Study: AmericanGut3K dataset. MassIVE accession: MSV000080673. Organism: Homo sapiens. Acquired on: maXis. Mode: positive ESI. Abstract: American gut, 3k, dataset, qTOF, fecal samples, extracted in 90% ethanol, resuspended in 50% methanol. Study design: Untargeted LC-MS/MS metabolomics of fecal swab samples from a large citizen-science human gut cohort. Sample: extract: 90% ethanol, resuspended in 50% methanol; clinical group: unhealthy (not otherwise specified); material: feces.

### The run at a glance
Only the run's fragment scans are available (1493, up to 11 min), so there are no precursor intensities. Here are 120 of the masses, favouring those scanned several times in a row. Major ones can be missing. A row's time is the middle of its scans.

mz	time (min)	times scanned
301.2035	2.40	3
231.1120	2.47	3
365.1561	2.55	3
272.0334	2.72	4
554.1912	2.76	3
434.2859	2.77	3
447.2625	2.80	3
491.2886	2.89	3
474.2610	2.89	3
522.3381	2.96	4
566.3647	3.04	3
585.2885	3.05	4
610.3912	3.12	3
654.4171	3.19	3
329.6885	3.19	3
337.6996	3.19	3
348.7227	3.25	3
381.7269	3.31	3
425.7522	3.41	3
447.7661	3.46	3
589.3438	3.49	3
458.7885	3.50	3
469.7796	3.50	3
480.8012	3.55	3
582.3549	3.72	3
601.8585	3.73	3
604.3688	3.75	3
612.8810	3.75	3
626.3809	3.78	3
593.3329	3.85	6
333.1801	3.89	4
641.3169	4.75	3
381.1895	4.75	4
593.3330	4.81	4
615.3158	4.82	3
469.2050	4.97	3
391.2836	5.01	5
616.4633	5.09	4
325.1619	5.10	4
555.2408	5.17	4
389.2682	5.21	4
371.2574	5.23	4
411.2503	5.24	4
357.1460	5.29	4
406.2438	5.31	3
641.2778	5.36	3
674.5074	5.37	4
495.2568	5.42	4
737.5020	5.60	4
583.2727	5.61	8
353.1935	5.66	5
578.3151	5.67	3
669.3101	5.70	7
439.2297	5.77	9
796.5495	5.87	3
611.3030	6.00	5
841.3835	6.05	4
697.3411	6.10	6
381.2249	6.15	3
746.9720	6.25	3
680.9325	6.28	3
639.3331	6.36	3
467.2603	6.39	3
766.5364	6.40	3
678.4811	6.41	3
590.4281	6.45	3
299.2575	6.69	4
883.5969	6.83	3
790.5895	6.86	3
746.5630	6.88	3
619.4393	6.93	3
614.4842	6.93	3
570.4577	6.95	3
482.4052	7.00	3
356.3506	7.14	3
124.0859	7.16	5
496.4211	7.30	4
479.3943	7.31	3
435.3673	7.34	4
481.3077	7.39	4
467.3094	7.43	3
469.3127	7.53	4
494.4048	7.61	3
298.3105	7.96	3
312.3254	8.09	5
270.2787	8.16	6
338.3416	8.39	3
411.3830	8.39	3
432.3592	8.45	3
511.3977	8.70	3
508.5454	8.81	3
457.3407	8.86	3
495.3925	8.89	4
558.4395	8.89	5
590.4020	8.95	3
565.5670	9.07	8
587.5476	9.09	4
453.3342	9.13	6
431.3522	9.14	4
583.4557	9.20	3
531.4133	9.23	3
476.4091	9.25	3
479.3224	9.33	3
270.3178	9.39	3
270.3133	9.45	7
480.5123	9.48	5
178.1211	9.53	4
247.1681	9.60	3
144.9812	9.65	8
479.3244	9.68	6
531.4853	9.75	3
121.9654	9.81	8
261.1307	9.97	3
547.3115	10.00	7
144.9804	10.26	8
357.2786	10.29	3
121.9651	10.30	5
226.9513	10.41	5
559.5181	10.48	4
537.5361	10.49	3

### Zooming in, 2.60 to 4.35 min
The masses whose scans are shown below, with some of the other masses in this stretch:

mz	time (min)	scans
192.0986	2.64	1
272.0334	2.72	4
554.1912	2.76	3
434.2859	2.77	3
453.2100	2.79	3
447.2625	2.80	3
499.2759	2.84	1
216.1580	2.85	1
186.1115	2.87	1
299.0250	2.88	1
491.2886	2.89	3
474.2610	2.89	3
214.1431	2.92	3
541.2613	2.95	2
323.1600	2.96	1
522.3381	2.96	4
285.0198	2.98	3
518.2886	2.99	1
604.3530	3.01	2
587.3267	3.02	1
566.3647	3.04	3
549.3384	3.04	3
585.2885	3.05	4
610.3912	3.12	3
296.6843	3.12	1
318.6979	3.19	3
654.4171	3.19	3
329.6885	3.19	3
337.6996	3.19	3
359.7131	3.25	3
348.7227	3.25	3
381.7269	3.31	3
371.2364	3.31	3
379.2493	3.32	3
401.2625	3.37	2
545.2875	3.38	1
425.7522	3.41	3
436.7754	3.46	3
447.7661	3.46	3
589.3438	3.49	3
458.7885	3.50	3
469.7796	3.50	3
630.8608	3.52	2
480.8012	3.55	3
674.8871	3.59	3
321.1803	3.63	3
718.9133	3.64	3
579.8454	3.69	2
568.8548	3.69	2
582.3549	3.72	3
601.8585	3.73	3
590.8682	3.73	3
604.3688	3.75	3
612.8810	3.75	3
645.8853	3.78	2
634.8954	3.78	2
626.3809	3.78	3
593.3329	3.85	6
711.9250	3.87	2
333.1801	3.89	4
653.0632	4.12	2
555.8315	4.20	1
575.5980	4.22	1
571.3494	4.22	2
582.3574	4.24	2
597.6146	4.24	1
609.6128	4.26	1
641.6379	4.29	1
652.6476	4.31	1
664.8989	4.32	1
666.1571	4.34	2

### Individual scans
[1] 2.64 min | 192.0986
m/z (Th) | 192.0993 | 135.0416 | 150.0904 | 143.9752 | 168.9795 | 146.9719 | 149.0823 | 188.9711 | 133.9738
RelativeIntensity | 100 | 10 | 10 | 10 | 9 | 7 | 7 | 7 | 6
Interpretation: Best ion formula, uncertain: C9H15NNaO2+. Another ion of the same compound would help confirm this.

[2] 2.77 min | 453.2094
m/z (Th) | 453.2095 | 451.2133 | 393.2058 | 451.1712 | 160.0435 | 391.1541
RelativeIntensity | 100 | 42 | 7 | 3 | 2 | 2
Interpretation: Best ion formula, uncertain: C24H31F2O6+.

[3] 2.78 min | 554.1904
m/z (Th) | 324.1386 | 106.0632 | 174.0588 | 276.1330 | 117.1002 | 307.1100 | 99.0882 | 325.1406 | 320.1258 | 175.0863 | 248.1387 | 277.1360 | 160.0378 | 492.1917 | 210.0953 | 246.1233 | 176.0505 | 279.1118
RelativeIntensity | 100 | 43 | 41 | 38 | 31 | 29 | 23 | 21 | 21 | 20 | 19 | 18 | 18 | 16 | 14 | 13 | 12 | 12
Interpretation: C23H32N5O9S+; most likely C23H31N5O9S as [M+H]+. No structure assigned. Estimated probability 0.77.
Candidates for C23H31N5O9S [M+H]+, with the chance of each: CCN(CCNC(=O)NC(C(=O)NC(C(=O)O)C1NC(C(=O)O)C(C)(C)S1)c1ccccc1)C(=O)C(=O)O 0.28 | none of these 0.72
Peaks: 160.0378 C7H4N4O+• | 174.0588 C7H12NO2S+ | 175.0863 C10H11N2O+ | 246.1233 C13H16N3O2+ | 248.1387 C13H18N3O2+ | 276.1330 C14H18N3O3+ | 307.1100 C15H19N2O3S+ | 492.1917 C22H30N5O6S+ (loss of CH2O3)

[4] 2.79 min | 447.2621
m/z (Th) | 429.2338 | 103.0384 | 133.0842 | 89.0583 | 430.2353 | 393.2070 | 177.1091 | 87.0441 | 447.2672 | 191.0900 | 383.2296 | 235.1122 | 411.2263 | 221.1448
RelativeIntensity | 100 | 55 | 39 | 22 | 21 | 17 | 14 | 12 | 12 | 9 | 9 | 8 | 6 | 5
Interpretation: By mass alone: 103.0384 C4H7O3+, 87.0441 C4H7O2+. No formula scored well. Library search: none.

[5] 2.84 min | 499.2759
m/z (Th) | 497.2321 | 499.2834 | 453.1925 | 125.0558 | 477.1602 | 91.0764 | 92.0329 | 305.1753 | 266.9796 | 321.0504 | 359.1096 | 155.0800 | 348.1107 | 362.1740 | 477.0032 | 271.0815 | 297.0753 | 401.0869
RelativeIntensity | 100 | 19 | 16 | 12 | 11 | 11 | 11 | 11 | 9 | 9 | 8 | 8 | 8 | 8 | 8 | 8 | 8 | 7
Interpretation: Best ion formula, uncertain: C22H43O12+. A better scan would help confirm this. Some main peaks are unassigned, so the spectrum may be mixed.

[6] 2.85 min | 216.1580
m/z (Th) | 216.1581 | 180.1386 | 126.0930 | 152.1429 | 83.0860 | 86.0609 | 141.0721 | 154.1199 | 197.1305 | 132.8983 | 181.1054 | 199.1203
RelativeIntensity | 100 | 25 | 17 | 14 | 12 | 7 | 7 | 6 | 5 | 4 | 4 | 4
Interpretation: Best ion formula, uncertain: C11H22NO3+. A better scan would help confirm this. Estimated probability 0.84.
Peaks: 83.0860 C6H11+ | 86.0609 C4H8NO+ | 152.1429 C10H18N+ (loss of CH2O2 + H2O) | 180.1386 C11H18NO+ (loss of 2 H2O) | 216.1581 C11H22NO3+ (precursor)

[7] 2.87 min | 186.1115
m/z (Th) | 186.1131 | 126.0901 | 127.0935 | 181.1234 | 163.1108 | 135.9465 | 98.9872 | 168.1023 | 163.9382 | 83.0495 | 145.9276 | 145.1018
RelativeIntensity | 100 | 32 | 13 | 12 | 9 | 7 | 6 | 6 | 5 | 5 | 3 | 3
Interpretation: Best ion formula, uncertain: C9H16NO3+.

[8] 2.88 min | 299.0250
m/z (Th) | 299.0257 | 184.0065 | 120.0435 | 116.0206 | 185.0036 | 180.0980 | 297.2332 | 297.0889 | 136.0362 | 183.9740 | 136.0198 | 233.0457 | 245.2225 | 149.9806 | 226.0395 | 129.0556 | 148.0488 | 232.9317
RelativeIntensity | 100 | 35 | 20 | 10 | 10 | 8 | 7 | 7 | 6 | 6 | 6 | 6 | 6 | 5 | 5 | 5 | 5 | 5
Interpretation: Best ion formula, uncertain: C10H11N4O3S2+. A better scan would help confirm this.

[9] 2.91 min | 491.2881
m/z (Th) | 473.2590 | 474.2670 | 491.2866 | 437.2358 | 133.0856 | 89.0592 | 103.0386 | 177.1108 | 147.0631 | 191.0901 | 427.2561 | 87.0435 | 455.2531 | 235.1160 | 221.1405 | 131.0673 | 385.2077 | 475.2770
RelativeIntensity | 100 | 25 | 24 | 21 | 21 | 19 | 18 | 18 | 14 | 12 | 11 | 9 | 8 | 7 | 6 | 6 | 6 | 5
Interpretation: By mass alone: 103.0386 C4H7O3+, 89.0592 C4H9O2+, 87.0435 C4H7O2+. No formula scored well. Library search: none.

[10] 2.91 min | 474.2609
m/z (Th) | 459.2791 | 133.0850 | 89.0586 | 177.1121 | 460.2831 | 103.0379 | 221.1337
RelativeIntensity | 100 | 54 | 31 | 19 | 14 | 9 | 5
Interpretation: By mass alone: 103.0379 C4H7O3+, 89.0586 C4H9O2+. No formula scored well. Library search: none.

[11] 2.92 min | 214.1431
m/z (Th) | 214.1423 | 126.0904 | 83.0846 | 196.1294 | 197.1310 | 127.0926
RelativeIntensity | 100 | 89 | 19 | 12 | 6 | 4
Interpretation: C11H20NO3+; most likely C11H19NO3 as [M+H]+. No structure assigned. A better scan would help confirm this. Estimated probability 0.91.
Peaks: 83.0846 C6H11+ | 126.0904 C7H12NO+ (loss of C4H8O2) | 214.1423 C11H20NO3+ (precursor)

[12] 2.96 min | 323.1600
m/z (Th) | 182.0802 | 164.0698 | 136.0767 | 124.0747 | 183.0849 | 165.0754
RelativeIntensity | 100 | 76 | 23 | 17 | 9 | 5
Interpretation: Best ion formula, uncertain: C16H23N2O5+. Estimated probability 0.51.
Peaks: 124.0747 C7H10NO+ | 164.0698 C9H10NO2+ | 182.0802 C9H12NO3+

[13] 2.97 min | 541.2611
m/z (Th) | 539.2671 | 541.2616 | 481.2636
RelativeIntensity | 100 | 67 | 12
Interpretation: Best ion formula, uncertain: C22H46KO12+. A better scan would help confirm this.

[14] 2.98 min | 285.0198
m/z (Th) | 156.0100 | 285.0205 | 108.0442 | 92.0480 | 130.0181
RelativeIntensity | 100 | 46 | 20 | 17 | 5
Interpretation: [M+H]+ of C10H9ClN4O2S, probably Sulfachloropyridazine, Nc1ccc(S(=O)(=O)Nc2ccc(Cl)nn2)cc1. Estimated probability 0.90. Likely class: Benzene and substituted derivatives.
Candidates for C10H9ClN4O2S [M+H]+, with the chance of each: Sulfachloropyridazine, Nc1ccc(S(=O)(=O)Nc2ccc(Cl)nn2)cc1 0.90 | Sulfaclozine, Nc1ccc(S(=O)(=O)Nc2cncc(Cl)n2)cc1 0.04 | none of these 0.06
Peaks: 108.0442 C6H6NO+ | 285.0205 C10H10ClN4O2S+ (precursor)

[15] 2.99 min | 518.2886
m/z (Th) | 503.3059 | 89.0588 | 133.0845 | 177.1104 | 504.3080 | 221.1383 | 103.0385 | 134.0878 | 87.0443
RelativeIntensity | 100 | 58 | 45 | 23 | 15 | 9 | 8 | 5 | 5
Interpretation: By mass alone: 103.0385 C4H7O3+, 89.0588 C4H9O2+. No formula scored well. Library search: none.

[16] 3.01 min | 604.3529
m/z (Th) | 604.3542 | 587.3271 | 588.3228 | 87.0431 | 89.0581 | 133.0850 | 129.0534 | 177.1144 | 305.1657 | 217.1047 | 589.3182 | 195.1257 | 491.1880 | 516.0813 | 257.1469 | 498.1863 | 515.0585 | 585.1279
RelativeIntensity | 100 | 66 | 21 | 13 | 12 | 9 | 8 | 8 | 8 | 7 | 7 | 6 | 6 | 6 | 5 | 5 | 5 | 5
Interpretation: Composition C26H54NO14+; not identified further. A better scan would help confirm this. Estimated probability 0.96.
Peaks: 87.0431 C4H7O2+ | 129.0534 C6H9O3+ | 133.0850 C6H13O3+ | 587.3271 C26H51O14+ (loss of NH3) | 588.3228 C25H50NO14+ (loss of CH4) | 604.3542 C26H54NO14+ (precursor)

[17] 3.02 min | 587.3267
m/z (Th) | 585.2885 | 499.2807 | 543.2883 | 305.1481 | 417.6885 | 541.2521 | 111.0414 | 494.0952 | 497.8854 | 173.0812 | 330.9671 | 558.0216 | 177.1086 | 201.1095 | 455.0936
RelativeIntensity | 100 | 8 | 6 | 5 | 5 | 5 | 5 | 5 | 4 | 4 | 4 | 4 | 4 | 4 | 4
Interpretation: Best ion formula, uncertain: C26H51O14+. A better scan would help confirm this. Some main peaks are unassigned, so the spectrum may be mixed.

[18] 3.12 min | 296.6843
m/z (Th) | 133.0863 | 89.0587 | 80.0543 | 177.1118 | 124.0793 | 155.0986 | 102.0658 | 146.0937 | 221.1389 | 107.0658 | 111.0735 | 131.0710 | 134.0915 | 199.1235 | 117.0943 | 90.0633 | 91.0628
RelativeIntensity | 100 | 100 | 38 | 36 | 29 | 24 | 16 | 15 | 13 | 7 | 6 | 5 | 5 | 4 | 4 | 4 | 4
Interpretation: By mass alone: 89.0587 C4H9O2+. No formula scored well. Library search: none.

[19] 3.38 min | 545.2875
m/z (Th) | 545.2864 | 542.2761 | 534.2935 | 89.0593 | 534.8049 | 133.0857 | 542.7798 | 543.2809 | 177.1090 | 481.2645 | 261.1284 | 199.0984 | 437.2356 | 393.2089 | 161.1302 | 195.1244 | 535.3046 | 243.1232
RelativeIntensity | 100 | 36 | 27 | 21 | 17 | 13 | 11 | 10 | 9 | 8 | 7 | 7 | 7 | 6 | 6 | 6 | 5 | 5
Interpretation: By mass alone: 89.0593 C4H9O2+. No formula scored well. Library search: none.

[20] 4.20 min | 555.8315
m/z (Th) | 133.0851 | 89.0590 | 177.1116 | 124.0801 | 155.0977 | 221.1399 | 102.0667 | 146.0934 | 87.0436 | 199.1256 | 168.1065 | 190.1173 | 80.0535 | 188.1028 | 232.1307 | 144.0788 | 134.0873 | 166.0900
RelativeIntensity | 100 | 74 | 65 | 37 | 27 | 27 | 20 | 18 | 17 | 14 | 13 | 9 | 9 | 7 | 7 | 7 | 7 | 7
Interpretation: By mass alone: 89.0590 C4H9O2+, 87.0436 C4H7O2+. No formula scored well. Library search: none.

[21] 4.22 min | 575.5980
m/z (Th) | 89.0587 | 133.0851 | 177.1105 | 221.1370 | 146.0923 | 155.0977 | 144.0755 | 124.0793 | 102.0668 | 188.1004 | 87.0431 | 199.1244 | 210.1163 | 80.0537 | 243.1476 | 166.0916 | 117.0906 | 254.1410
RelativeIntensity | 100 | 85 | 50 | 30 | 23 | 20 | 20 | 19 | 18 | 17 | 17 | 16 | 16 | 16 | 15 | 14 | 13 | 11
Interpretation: By mass alone: 144.0755 C5H10N3O2+, 89.0587 C4H9O2+, 87.0431 C4H7O2+. No formula scored well. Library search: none.

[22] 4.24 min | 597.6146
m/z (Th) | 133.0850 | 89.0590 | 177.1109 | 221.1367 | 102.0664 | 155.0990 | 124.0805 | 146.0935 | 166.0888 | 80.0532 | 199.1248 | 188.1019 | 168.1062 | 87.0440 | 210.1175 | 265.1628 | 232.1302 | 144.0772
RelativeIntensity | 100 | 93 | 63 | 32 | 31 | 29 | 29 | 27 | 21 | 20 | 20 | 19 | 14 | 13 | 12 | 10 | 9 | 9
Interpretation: By mass alone: 89.0590 C4H9O2+, 87.0440 C4H7O2+. No formula scored well. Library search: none.

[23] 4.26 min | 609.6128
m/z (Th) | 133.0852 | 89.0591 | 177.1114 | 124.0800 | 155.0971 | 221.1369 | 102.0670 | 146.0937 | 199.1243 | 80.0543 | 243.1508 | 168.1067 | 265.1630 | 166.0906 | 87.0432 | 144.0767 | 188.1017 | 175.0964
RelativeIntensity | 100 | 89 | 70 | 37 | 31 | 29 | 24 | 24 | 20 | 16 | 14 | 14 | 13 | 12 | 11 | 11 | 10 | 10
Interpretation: By mass alone: 89.0591 C4H9O2+, 87.0432 C4H7O2+. No formula scored well. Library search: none.

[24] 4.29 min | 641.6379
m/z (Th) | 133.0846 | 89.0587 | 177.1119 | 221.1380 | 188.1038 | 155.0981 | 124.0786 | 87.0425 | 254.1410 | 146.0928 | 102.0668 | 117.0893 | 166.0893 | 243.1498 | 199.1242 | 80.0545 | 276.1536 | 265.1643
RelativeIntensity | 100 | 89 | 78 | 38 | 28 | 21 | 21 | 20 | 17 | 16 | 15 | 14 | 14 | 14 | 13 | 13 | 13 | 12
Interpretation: By mass alone: 89.0587 C4H9O2+. No formula scored well. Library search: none.

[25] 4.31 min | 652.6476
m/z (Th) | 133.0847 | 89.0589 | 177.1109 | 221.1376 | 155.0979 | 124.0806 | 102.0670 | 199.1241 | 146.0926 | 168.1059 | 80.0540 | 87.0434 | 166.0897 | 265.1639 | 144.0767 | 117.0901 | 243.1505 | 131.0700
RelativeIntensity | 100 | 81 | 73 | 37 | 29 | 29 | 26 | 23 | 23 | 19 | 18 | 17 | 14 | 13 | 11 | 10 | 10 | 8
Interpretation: By mass alone: 89.0589 C4H9O2+, 87.0434 C4H7O2+. No formula scored well. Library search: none.

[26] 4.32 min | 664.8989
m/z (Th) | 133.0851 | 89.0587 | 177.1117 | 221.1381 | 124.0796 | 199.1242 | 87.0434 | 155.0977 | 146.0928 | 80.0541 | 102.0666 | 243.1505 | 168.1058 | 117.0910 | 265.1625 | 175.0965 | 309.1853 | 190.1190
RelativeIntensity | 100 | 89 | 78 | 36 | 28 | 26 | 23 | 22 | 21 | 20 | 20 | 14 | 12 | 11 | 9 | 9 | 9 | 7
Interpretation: By mass alone: 117.0910 C6H13O2+, 89.0587 C4H9O2+, 87.0434 C4H7O2+. No formula scored well. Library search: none.

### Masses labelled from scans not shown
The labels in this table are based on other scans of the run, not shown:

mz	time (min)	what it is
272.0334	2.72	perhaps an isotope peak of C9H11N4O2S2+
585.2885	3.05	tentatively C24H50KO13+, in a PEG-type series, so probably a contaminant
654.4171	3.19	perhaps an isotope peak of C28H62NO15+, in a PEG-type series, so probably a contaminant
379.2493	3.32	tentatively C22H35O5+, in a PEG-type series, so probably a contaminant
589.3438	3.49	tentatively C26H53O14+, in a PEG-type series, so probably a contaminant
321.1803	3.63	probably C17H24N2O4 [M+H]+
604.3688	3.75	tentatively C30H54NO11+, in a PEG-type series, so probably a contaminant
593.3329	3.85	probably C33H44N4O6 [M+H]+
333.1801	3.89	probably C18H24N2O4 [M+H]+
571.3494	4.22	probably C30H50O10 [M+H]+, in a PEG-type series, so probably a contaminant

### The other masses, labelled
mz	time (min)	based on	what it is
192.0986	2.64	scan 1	tentatively C9H15NNaO2+
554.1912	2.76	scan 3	probably C23H31N5O9S [M+H]+
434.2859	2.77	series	likely an ethoxylated polymer, in a series with steps of C2H4O
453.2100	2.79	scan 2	tentatively C24H31F2O6+, in a PEG-type series, so probably a contaminant
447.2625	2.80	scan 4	unassigned
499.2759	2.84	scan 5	tentatively C22H43O12+ (the spectrum may be mixed)
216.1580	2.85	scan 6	tentatively C11H22NO3+
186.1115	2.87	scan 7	tentatively C9H16NO3+
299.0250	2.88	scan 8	tentatively C10H11N4O3S2+
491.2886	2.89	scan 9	unassigned
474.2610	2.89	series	likely an ethoxylated polymer, in a series with steps of C2H4O
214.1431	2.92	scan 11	probably C11H19NO3 [M+H]+
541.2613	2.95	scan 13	tentatively C22H46KO12+, in a PEG-type series, so probably a contaminant
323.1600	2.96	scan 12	tentatively C16H23N2O5+
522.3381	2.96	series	likely an ethoxylated polymer, in a series with steps of C2H4O
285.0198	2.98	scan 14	likely Sulfachloropyridazine, C10H9ClN4O2S [M+H]+, often an added standard
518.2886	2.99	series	likely an ethoxylated polymer, in a series with steps of C2H4O
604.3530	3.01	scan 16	probably C26H54NO14+
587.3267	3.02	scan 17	tentatively C26H51O14+ (the spectrum may be mixed)
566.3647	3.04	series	likely an ethoxylated polymer, in a series with steps of C2H4O
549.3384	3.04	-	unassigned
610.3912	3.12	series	likely an ethoxylated polymer, in a series with steps of C2H4O
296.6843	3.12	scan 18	unassigned
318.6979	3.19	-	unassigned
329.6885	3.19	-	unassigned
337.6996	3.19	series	likely an ethoxylated polymer, in a series with steps of C2H4O
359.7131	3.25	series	likely an ethoxylated polymer, in a series with steps of C2H4O
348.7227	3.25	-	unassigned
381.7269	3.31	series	likely an ethoxylated polymer, in a series with steps of C2H4O
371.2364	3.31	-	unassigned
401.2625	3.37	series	likely an ethoxylated polymer, in a series with steps of C2H4O
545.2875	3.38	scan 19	unassigned
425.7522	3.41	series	likely an ethoxylated polymer, in a series with steps of C2H4O
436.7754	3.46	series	likely an ethoxylated polymer, in a series with steps of C2H4O
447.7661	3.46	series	likely an ethoxylated polymer, in a series with steps of C2H4O
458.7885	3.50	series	likely an ethoxylated polymer, in a series with steps of C2H4O
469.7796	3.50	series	likely an ethoxylated polymer, in a series with steps of C2H4O
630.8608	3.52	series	likely an ethoxylated polymer, in a series with steps of C2H4O
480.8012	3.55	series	likely an ethoxylated polymer, in a series with steps of C2H4O
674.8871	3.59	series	likely an ethoxylated polymer, in a series with steps of C2H4O
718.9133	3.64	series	likely an ethoxylated polymer, in a series with steps of C2H4O
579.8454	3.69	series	likely an ethoxylated polymer, in a series with steps of C2H4O
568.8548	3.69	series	likely an ethoxylated polymer, in a series with steps of C2H4O
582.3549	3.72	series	likely an ethoxylated polymer, in a series with steps of C2H4O
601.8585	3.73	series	likely an ethoxylated polymer, in a series with steps of C2H4O
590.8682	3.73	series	likely an ethoxylated polymer, in a series with steps of C2H4O
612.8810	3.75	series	likely an ethoxylated polymer, in a series with steps of C2H4O
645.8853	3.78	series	likely an ethoxylated polymer, in a series with steps of C2H4O
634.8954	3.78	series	likely an ethoxylated polymer, in a series with steps of C2H4O
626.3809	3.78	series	likely an ethoxylated polymer, in a series with steps of C2H4O
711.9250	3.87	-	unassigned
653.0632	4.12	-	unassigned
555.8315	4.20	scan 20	unassigned
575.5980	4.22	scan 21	unassigned
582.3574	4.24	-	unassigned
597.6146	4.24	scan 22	unassigned
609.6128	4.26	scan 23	unassigned
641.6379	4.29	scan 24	unassigned
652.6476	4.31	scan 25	unassigned
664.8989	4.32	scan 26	unassigned
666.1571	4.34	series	likely an ethoxylated polymer, in a series with steps of C2H4O